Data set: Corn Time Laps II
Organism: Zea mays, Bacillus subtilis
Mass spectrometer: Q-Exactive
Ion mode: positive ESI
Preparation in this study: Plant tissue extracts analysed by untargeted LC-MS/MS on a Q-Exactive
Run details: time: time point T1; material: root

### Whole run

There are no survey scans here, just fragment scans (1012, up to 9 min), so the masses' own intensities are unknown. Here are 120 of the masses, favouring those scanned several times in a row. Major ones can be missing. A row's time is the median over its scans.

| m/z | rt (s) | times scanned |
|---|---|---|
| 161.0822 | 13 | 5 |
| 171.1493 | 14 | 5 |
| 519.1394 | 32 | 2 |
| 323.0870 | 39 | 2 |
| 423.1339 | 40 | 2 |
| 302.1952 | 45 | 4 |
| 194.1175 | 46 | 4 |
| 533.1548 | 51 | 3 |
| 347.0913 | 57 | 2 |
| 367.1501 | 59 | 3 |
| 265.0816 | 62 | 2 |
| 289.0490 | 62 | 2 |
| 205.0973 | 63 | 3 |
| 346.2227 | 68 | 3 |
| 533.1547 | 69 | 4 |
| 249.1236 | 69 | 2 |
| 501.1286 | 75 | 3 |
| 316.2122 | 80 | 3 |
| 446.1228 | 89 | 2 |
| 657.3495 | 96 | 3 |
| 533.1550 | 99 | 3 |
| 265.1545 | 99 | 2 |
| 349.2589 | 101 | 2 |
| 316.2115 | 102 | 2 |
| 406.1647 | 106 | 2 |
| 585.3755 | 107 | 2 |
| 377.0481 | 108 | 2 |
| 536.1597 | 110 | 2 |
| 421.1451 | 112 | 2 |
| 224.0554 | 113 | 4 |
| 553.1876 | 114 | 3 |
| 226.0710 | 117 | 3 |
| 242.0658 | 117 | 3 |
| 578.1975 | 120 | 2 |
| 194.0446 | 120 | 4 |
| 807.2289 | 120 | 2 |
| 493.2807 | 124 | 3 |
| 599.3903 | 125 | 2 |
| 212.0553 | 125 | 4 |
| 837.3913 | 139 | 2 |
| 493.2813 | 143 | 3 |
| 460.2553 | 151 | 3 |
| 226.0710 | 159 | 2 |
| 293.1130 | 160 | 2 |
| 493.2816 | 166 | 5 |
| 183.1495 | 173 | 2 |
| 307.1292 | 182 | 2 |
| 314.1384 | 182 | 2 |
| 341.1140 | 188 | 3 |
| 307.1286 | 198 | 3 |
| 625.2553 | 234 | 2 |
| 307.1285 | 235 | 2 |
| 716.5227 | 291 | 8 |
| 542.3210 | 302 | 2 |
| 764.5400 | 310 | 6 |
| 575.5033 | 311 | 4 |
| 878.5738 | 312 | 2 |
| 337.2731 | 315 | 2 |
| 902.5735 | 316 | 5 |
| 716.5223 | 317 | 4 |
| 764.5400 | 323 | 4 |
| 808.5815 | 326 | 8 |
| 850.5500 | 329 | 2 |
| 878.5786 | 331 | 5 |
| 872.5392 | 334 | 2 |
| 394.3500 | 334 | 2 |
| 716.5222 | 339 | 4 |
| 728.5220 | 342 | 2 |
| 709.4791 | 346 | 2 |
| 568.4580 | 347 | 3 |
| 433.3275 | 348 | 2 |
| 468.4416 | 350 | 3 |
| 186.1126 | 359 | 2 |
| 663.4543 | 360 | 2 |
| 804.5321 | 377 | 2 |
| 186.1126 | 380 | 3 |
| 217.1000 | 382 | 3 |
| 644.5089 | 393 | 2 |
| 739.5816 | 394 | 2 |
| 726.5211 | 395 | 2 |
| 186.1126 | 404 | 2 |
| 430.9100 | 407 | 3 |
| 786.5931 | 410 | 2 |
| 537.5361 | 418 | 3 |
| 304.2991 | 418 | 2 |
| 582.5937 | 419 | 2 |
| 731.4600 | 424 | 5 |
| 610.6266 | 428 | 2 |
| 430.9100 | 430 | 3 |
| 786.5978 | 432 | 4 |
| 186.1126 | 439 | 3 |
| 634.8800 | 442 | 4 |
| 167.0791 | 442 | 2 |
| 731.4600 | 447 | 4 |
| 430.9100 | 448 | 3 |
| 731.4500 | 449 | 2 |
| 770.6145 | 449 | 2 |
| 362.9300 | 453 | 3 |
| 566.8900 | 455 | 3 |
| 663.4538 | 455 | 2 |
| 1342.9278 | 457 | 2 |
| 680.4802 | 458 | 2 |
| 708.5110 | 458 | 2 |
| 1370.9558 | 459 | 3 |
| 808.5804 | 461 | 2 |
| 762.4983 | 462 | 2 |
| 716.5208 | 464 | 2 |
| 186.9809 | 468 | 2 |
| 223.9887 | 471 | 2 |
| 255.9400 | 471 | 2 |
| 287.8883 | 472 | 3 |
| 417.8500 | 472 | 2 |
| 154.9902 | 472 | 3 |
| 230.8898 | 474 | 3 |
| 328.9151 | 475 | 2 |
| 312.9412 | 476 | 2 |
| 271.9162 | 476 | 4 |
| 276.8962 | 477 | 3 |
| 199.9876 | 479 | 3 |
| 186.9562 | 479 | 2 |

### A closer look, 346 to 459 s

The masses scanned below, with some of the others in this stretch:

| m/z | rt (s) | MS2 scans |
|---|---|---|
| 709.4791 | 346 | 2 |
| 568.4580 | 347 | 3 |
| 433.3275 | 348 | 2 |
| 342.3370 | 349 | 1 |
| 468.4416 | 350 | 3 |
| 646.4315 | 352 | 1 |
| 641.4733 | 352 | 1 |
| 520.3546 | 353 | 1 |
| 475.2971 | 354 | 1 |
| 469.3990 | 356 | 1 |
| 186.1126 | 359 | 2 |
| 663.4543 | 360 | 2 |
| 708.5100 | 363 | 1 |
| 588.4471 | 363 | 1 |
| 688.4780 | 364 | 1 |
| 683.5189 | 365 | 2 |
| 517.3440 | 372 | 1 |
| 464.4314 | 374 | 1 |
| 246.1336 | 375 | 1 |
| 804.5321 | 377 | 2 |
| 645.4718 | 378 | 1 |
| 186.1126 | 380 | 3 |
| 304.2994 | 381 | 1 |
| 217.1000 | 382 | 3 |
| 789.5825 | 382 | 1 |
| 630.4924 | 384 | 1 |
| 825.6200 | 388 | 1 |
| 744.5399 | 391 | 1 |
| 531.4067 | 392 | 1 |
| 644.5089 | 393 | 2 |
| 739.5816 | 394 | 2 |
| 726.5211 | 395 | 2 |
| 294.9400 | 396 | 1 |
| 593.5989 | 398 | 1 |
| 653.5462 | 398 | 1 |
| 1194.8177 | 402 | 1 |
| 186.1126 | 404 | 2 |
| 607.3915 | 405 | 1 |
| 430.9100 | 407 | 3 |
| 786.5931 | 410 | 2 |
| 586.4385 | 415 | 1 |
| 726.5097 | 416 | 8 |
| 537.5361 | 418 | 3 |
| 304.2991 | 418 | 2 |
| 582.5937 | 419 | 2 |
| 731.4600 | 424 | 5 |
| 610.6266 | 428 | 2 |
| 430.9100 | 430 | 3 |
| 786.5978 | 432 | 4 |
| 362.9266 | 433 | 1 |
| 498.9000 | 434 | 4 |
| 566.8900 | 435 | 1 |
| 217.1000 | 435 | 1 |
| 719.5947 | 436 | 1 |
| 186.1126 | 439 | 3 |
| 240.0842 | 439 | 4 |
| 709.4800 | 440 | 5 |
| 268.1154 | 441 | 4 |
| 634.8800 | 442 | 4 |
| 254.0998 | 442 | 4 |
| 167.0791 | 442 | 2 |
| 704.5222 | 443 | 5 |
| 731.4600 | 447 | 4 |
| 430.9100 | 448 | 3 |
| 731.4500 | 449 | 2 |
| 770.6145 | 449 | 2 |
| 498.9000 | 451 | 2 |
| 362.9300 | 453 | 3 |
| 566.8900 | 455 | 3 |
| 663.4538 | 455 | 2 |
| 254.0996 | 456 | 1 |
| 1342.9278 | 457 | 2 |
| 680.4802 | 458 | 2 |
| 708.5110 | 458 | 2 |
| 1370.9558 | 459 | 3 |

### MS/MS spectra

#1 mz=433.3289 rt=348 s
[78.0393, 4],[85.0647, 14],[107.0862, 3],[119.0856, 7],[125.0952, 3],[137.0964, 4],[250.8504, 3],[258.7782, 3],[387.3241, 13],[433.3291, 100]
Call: Tentative composition C27H45O4+. A better scan would help confirm this.
Candidates for C27H44O4 [M+H]+, with the chance of each:
  Cc1ccc(CCCCCCC(C)(C)C(=O)O)cc1CCCCCCC(C)(C)OC=O, p=0.07
  Cc1cc(CCCCCCC(C)(C)C(=O)O)c(C)c(C)c1CCCCC(C)(C)OC=O, p=0.04
  Cc1cc(CCCCCCC(C)(C)C(=O)O)c(C)c(CCCCC(C)(C)OC=O)c1C, p=0.03
  Cc1c(CCCCCCC(C)(C)OC=O)cccc1CCCCCCC(C)(C)C(=O)O, p=0.03
  Cc1cc(CCCCC(C)(C)OC=O)c(C)c(C)c1CCCCCCC(C)(C)C(=O)O, p=0.03
  not listed, p=0.80
Peak formulas, by exact mass:
  85.0647 C5H9O+
  107.0862 C8H11+
  119.0856 C9H11+
  125.0952 C8H13O+
  137.0964 C9H13O+
  387.3241 C26H43O2+ (loss of CH2O2)
  433.3291 C27H45O4+ (precursor)

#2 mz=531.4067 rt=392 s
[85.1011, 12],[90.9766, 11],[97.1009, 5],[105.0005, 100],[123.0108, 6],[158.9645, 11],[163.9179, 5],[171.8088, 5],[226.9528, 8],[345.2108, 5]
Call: C30H59O5S+; most likely C30H58O5S as [M+H]+. No structure assigned.
Candidates for C30H58O5S [M+H]+, with the chance of each:
  Didodecyl 3,3'-sulphinylbispropionate, CCCCCCCCCCCCOC(=O)CC[S+]([O-])CCC(=O)OCCCCCCCCCCCC, p=0.20
  CCCCCCCCCCCCOC(=O)CCSCC(O)C(=O)OCCCCCCCCCCCC, p=0.07
  CCCCCCCCCCCCOC(=O)CCSCCC(=O)OCCCCCCCCCCCCO (in silico), p=0.06
  CCCCCCCCCCCCOC(=O)CCSCCC(=O)OCCCCCCC(O)CCCCC, p=0.05
  not listed, p=0.62
Peak formulas, by exact mass:
  85.1011 C6H13+
  97.1009 C7H13+
  105.0005 C3H5O2S+
  123.0108 C3H7O3S+
  345.2108 C18H33O4S+ (loss of C12H26O)

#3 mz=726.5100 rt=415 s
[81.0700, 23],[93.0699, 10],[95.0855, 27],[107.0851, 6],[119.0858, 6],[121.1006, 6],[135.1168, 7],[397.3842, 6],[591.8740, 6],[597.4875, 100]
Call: C40H73NO8P+; most likely C40H69O8P as [M+NH4]+. No structure assigned.
Peak formulas, by exact mass:
  81.0700 C6H9+
  93.0699 C7H9+
  95.0855 C7H11+
  107.0851 C8H11+
  119.0858 C9H11+
  121.1006 C9H13+
  135.1168 C10H15+
  397.3842 C29H49+

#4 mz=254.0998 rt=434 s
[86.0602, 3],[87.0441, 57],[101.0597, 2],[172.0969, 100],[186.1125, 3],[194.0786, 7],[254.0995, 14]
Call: [M+Na]+ of C10H17NO5; best candidate, uncertain: 2-[acetyl(2-acetyloxyethyl)amino]ethyl acetate, CC(=O)OCCN(CCOC(C)=O)C(C)=O. Likely class: Carboxylic acids and derivatives.
Candidates for C10H17NO5 [M+Na]+, with the chance of each:
  2-[acetyl(2-acetyloxyethyl)amino]ethyl acetate, CC(=O)OCCN(CCOC(C)=O)C(C)=O, p=0.65
  not listed, p=0.35
Peak formulas, by exact mass:
  87.0441 C4H7O2+ (loss of C6H10NNaO3)
  172.0969 C8H14NO3+ (loss of C2H3NaO2)
  194.0786 C8H13NNaO3+ (loss of C2H4O2)
  254.0995 C10H17NNaO5+ (precursor)

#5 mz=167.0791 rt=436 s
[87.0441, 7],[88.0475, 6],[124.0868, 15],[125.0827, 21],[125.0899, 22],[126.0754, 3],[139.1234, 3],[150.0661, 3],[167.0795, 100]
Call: Small ions: 87.0441 C4H7O2+. No formula scored well. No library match.

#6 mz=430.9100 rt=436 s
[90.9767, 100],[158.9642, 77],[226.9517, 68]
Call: Likely salt cluster ion.

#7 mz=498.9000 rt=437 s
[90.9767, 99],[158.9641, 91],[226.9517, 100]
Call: Likely salt cluster ion.

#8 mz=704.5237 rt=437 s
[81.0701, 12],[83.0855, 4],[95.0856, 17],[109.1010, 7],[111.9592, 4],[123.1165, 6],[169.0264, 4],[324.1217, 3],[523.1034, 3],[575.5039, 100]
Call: Tentatively CCCCCC=CCC=CCCCCCCCC(=O)OC(COC(=O)CCCCCCCCCCCCCCC)COP(=O)(O)OC or a related isomer (C38H71O8P, [M+NH4]+).
Peak formulas, by exact mass:
  81.0701 C6H9+
  83.0855 C6H11+
  95.0856 C7H11+
  109.1010 C8H13+
  123.1165 C9H15+
  169.0264 C4H10O5P+
  575.5039 C37H67O4+

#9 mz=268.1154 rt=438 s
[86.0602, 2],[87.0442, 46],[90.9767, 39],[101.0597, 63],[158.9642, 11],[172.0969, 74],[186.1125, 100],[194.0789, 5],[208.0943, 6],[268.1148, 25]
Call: C11H19NNaO5+; most likely C11H19NO5 as [M+Na]+. No structure assigned. Likely class: Carboxylic acids and derivatives. Another ion of the same compound would help confirm this.
Peak formulas, by exact mass:
  87.0442 C4H7O2+ (loss of C7H12NNaO3)
  101.0597 C5H9O2+ (loss of C6H10NNaO3)
  172.0969 C8H14NO3+ (loss of C3H5NaO2)
  186.1125 C9H16NO3+ (loss of C2H3NaO2)
  194.0789 C8H13NNaO3+ (loss of C3H6O2)
  208.0943 C9H15NNaO3+ (loss of C2H4O2)
  268.1148 C11H19NNaO5+ (precursor)

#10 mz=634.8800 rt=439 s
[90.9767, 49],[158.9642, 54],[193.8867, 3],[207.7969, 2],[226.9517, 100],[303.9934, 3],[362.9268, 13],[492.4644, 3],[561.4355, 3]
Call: Likely salt cluster ion.

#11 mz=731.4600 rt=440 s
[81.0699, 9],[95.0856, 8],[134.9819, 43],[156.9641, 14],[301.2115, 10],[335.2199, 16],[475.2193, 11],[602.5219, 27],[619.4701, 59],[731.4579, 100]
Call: Tentative composition C40H69NaO8P+. A better scan would help confirm this.

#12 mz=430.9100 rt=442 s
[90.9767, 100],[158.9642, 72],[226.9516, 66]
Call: Likely salt cluster ion.

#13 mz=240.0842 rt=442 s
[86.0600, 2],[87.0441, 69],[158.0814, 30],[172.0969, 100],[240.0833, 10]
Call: Small ions: 172.0969 C8H14NO3+, 158.0814 C7H12NO3+, 87.0441 C4H7O2+. Candidate ion formulas, none certain: C9H15NNaO5+ 0.14. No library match.

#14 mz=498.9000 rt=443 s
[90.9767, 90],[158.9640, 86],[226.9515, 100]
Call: Likely salt cluster ion.

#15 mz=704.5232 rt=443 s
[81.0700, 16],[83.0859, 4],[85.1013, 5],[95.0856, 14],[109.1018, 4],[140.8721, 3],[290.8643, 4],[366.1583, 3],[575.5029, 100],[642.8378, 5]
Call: Tentatively CCCCCC=CCC=CCCCCCCCC(=O)OC(COC(=O)CCCCCCCCCCCCCCC)COP(=O)(O)OC or a related isomer (C38H71O8P, [M+NH4]+).
Peak formulas, by exact mass:
  81.0700 C6H9+
  85.1013 C6H13+
  95.0856 C7H11+
  109.1018 C8H13+
  575.5029 C37H67O4+

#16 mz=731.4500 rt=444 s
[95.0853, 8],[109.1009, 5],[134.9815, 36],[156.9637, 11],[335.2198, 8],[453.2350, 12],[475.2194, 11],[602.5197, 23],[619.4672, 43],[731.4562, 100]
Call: Small ions: 109.1009 C8H13+, 95.0853 C7H11+. No formula scored well. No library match.

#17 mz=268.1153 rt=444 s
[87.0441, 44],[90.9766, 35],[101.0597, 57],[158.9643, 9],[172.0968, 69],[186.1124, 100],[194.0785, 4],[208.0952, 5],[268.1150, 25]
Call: C11H19NNaO5+; most likely C11H19NO5 as [M+Na]+. No structure assigned. Another ion of the same compound would help confirm this.
Peak formulas, by exact mass:
  87.0441 C4H7O2+ (loss of C7H12NNaO3)
  101.0597 C5H9O2+ (loss of C6H10NNaO3)
  172.0968 C8H14NO3+ (loss of C3H5NaO2)
  186.1124 C9H16NO3+ (loss of C2H3NaO2)
  208.0952 C9H15NNaO3+ (loss of C2H4O2)
  268.1150 C11H19NNaO5+ (precursor)

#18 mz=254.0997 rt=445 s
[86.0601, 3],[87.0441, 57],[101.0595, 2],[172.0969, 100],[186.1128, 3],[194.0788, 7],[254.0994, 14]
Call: [M+Na]+ of C10H17NO5; best candidate, uncertain: 2-[acetyl(2-acetyloxyethyl)amino]ethyl acetate, CC(=O)OCCN(CCOC(C)=O)C(C)=O. Likely class: Carboxylic acids and derivatives.
Candidates for C10H17NO5 [M+Na]+, with the chance of each:
  2-[acetyl(2-acetyloxyethyl)amino]ethyl acetate, CC(=O)OCCN(CCOC(C)=O)C(C)=O, p=0.65
  not listed, p=0.35
Peak formulas, by exact mass:
  87.0441 C4H7O2+ (loss of C6H10NNaO3)
  172.0969 C8H14NO3+ (loss of C2H3NaO2)
  194.0788 C8H13NNaO3+ (loss of C2H4O2)
  254.0994 C10H17NNaO5+ (precursor)

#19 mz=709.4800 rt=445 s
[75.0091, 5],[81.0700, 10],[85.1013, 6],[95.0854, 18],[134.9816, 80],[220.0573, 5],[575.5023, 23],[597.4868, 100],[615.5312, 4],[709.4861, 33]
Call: C38H71NaO8P+; most likely C38H71O8P as [M+Na]+. No structure assigned. Likely class: Glycerophospholipids.
Peak formulas, by exact mass:
  81.0700 C6H9+
  85.1013 C6H13+
  95.0854 C7H11+
  134.9816 CH5NaO4P+
  709.4861 C38H71NaO8P+ (precursor)

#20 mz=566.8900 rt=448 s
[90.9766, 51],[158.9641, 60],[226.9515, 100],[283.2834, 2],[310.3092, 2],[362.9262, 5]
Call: Likely salt cluster ion.

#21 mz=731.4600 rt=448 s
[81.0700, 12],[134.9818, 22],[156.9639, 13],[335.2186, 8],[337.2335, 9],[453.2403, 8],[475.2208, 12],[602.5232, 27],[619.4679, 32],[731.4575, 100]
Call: Small ions: 81.0700 C6H9+. No formula scored well. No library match.

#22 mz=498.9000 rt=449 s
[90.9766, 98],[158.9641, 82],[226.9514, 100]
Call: Likely salt cluster ion.

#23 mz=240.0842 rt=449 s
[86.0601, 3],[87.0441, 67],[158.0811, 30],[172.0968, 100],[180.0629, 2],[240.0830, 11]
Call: Small ions: 172.0968 C8H14NO3+, 158.0811 C7H12NO3+, 87.0441 C4H7O2+. Candidate ion formulas, none certain: C9H15NNaO5+ 0.19. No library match.

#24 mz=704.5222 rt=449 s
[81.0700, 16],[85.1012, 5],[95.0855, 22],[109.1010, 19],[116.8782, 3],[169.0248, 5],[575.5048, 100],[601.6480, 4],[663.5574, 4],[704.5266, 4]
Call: Tentatively CCCCCC=CCC=CCCCCCCCC(=O)OC(COC(=O)CCCCCCCCCCCCCCC)COP(=O)(O)OC or a related isomer (C38H71O8P, [M+NH4]+). Likely class: Glycerophospholipids.
Peak formulas, by exact mass:
  81.0700 C6H9+
  85.1012 C6H13+
  95.0855 C7H11+
  109.1010 C8H13+
  575.5048 C37H67O4+
  704.5266 C38H75NO8P+ (precursor)

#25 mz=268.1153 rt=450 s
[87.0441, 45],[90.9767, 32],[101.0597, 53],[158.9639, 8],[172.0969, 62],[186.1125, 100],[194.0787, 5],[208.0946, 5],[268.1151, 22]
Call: C11H19NNaO5+; most likely C11H19NO5 as [M+Na]+. No structure assigned. Likely class: Carboxylic acids and derivatives. Another ion of the same compound would help confirm this.
Peak formulas, by exact mass:
  87.0441 C4H7O2+ (loss of C7H12NNaO3)
  101.0597 C5H9O2+ (loss of C6H10NNaO3)
  172.0969 C8H14NO3+ (loss of C3H5NaO2)
  186.1125 C9H16NO3+ (loss of C2H3NaO2)
  194.0787 C8H13NNaO3+ (loss of C3H6O2)
  208.0946 C9H15NNaO3+ (loss of C2H4O2)
  268.1151 C11H19NNaO5+ (precursor)

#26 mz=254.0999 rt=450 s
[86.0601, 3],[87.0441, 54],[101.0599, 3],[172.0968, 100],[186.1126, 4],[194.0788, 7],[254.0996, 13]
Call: [M+Na]+ of C10H17NO5; best candidate, uncertain: 2-[acetyl(2-acetyloxyethyl)amino]ethyl acetate, CC(=O)OCCN(CCOC(C)=O)C(C)=O.
Candidates for C10H17NO5 [M+Na]+, with the chance of each:
  2-[acetyl(2-acetyloxyethyl)amino]ethyl acetate, CC(=O)OCCN(CCOC(C)=O)C(C)=O, p=0.65
  not listed, p=0.35
Peak formulas, by exact mass:
  87.0441 C4H7O2+ (loss of C6H10NNaO3)
  172.0968 C8H14NO3+ (loss of C2H3NaO2)
  194.0788 C8H13NNaO3+ (loss of C2H4O2)
  254.0996 C10H17NNaO5+ (precursor)

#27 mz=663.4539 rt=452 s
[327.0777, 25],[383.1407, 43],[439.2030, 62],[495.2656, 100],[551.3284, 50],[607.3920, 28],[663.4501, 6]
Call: [M+H]+ of Tris(2,4-di-tert-butylphenyl)phosphate (C42H63O4P); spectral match. CC(C)(C)c1ccc(OP(=O)(Oc2ccc(C(C)(C)C)cc2C(C)(C)C)Oc2ccc(C(C)(C)C)cc2C(C)(C)C)c(C(C)(C)C)c1.
Peak formulas, by exact mass:
  383.1407 C22H24O4P+
  439.2030 C26H32O4P+
  495.2656 C30H40O4P+ (loss of C12H24)
  551.3284 C34H48O4P+ (loss of C8H16)
  607.3920 C38H56O4P+ (loss of C4H8)
  663.4501 C42H64O4P+ (precursor)

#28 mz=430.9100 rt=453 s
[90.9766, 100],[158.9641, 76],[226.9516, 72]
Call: Likely salt cluster ion.

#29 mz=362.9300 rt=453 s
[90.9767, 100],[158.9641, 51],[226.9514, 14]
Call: Likely salt cluster ion.

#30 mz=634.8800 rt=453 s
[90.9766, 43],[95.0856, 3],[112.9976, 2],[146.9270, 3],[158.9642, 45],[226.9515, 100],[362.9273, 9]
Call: Likely salt cluster ion.

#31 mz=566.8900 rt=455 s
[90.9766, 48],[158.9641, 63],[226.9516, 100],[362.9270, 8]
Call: Likely salt cluster ion.

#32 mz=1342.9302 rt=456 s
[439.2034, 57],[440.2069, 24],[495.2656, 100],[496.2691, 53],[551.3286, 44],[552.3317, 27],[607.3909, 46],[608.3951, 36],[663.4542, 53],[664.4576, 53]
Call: Appears at about the same time as scan 27, and together they fit one molecule, C42H63O4P, as [M+H]+ there and [2M+NH4]+ here. The ion is then C84H130NO8P2+.

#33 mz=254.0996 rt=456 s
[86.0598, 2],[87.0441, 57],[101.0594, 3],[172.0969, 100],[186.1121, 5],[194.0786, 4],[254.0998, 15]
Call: [M+Na]+ of C10H17NO5; best candidate, uncertain: 2-[acetyl(2-acetyloxyethyl)amino]ethyl acetate, CC(=O)OCCN(CCOC(C)=O)C(C)=O. Likely class: Carboxylic acids and derivatives.
Candidates for C10H17NO5 [M+Na]+, with the chance of each:
  2-[acetyl(2-acetyloxyethyl)amino]ethyl acetate, CC(=O)OCCN(CCOC(C)=O)C(C)=O, p=0.65
  not listed, p=0.35
Peak formulas, by exact mass:
  87.0441 C4H7O2+ (loss of C6H10NNaO3)
  172.0969 C8H14NO3+ (loss of C2H3NaO2)
  186.1121 C9H16NO3+ (loss of CHNaO2)
  254.0998 C10H17NNaO5+ (precursor)

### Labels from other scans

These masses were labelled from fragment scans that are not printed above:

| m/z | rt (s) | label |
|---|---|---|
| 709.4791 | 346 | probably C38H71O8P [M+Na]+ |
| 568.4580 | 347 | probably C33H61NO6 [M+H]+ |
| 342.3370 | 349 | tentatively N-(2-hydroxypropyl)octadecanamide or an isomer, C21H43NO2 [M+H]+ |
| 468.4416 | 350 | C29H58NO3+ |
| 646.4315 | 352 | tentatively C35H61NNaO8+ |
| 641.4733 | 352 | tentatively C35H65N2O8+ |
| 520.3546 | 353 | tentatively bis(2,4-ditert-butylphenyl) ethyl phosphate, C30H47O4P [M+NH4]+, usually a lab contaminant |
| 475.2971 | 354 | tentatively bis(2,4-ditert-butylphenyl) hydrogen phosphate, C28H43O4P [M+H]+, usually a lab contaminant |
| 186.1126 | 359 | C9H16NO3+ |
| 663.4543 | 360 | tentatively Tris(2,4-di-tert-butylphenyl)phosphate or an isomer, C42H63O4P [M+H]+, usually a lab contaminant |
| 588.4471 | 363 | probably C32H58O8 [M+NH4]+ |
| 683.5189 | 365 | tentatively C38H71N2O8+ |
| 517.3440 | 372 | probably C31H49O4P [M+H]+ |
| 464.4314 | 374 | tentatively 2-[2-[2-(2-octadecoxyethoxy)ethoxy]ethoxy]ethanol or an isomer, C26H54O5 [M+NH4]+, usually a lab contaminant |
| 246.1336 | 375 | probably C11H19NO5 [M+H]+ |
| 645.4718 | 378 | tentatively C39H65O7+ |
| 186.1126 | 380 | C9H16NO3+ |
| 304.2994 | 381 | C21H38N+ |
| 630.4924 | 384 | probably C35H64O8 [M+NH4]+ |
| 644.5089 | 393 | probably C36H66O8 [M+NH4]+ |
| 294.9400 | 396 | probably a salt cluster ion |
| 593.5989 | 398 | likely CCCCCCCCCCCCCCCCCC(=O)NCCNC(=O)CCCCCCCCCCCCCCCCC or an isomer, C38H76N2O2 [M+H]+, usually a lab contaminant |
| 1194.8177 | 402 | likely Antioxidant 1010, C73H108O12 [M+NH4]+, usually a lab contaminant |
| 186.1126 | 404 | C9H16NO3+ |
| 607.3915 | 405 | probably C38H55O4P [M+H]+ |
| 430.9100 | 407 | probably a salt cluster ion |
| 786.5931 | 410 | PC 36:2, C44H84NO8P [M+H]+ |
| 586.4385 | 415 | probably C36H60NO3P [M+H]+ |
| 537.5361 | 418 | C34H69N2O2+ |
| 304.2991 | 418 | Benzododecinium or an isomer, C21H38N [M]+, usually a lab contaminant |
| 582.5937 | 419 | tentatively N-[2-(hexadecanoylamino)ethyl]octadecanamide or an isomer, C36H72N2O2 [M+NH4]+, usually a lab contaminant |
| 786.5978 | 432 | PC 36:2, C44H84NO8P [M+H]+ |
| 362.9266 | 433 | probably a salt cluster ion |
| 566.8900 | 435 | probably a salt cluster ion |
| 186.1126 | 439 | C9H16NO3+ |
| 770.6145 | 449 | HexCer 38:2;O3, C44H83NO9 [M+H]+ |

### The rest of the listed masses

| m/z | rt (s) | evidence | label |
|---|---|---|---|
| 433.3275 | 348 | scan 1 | tentatively C27H45O4+ |
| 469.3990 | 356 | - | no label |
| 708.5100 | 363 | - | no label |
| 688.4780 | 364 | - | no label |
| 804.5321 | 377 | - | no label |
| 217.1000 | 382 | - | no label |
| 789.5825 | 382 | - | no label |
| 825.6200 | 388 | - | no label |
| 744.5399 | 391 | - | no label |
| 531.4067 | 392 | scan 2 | probably C30H58O5S [M+H]+ |
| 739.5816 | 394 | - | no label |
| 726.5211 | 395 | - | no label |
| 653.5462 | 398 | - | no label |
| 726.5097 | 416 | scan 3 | probably C40H69O8P [M+NH4]+ |
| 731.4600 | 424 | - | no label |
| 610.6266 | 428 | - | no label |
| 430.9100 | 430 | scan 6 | probably a salt cluster ion |
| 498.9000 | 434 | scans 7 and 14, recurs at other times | probably a salt cluster ion (perhaps background, or a peak's tail) |
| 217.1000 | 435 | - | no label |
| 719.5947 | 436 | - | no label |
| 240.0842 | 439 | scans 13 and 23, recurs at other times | no label (perhaps background, or a peak's tail) |
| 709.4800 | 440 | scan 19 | probably C38H71O8P [M+Na]+ |
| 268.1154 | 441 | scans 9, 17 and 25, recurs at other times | probably C11H19NO5 [M+Na]+ (perhaps background, or a peak's tail) |
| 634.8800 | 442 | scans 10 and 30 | probably a salt cluster ion |
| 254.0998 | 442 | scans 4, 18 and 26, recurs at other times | tentatively 2-[acetyl(2-acetyloxyethyl)amino]ethyl acetate, C10H17NO5 [M+Na]+, usually a lab contaminant (perhaps background, or a peak's tail) |
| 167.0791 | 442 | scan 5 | no label |
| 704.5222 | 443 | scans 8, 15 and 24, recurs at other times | tentatively CCCCCC=CCC=CCCCCCCCC(=O)OC(COC(=O)CCCCCCCCCCCCCCC)COP(=O)(O)OC or an isomer, C38H71O8P [M+NH4]+ (perhaps background, or a peak's tail) |
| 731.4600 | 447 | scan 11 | tentatively C40H69NaO8P+ |
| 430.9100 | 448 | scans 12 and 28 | probably a salt cluster ion |
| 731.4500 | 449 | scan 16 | no label |
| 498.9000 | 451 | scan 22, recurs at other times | probably a salt cluster ion (perhaps background, or a peak's tail) |
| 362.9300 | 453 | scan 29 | probably a salt cluster ion |
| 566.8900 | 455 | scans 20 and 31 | probably a salt cluster ion |
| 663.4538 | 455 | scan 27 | putatively Tris(2,4-di-tert-butylphenyl)phosphate, C42H63O4P [M+H]+, usually a lab contaminant |
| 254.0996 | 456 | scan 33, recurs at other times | tentatively 2-[acetyl(2-acetyloxyethyl)amino]ethyl acetate, C10H17NO5 [M+Na]+, usually a lab contaminant (perhaps background, or a peak's tail) |
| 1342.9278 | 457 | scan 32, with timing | probably [2M+NH4]+ of the molecule that gives 663.4538 (putatively Tris(2,4-di-tert-butylphenyl)phosphate), usually a lab contaminant |
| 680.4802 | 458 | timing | probably [M+NH4]+ of the molecule that gives 663.4538 (putatively Tris(2,4-di-tert-butylphenyl)phosphate), usually a lab contaminant |
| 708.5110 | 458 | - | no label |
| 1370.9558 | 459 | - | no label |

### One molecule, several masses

- At 455 s, 3 masses probably come from one molecule, putatively Tris(2,4-di-tert-butylphenyl)phosphate (C42H63O4P), usually a lab contaminant: 663.4538 [M+H]+, 680.4802 [M+NH4]+ and 1342.9278 [2M+NH4]+.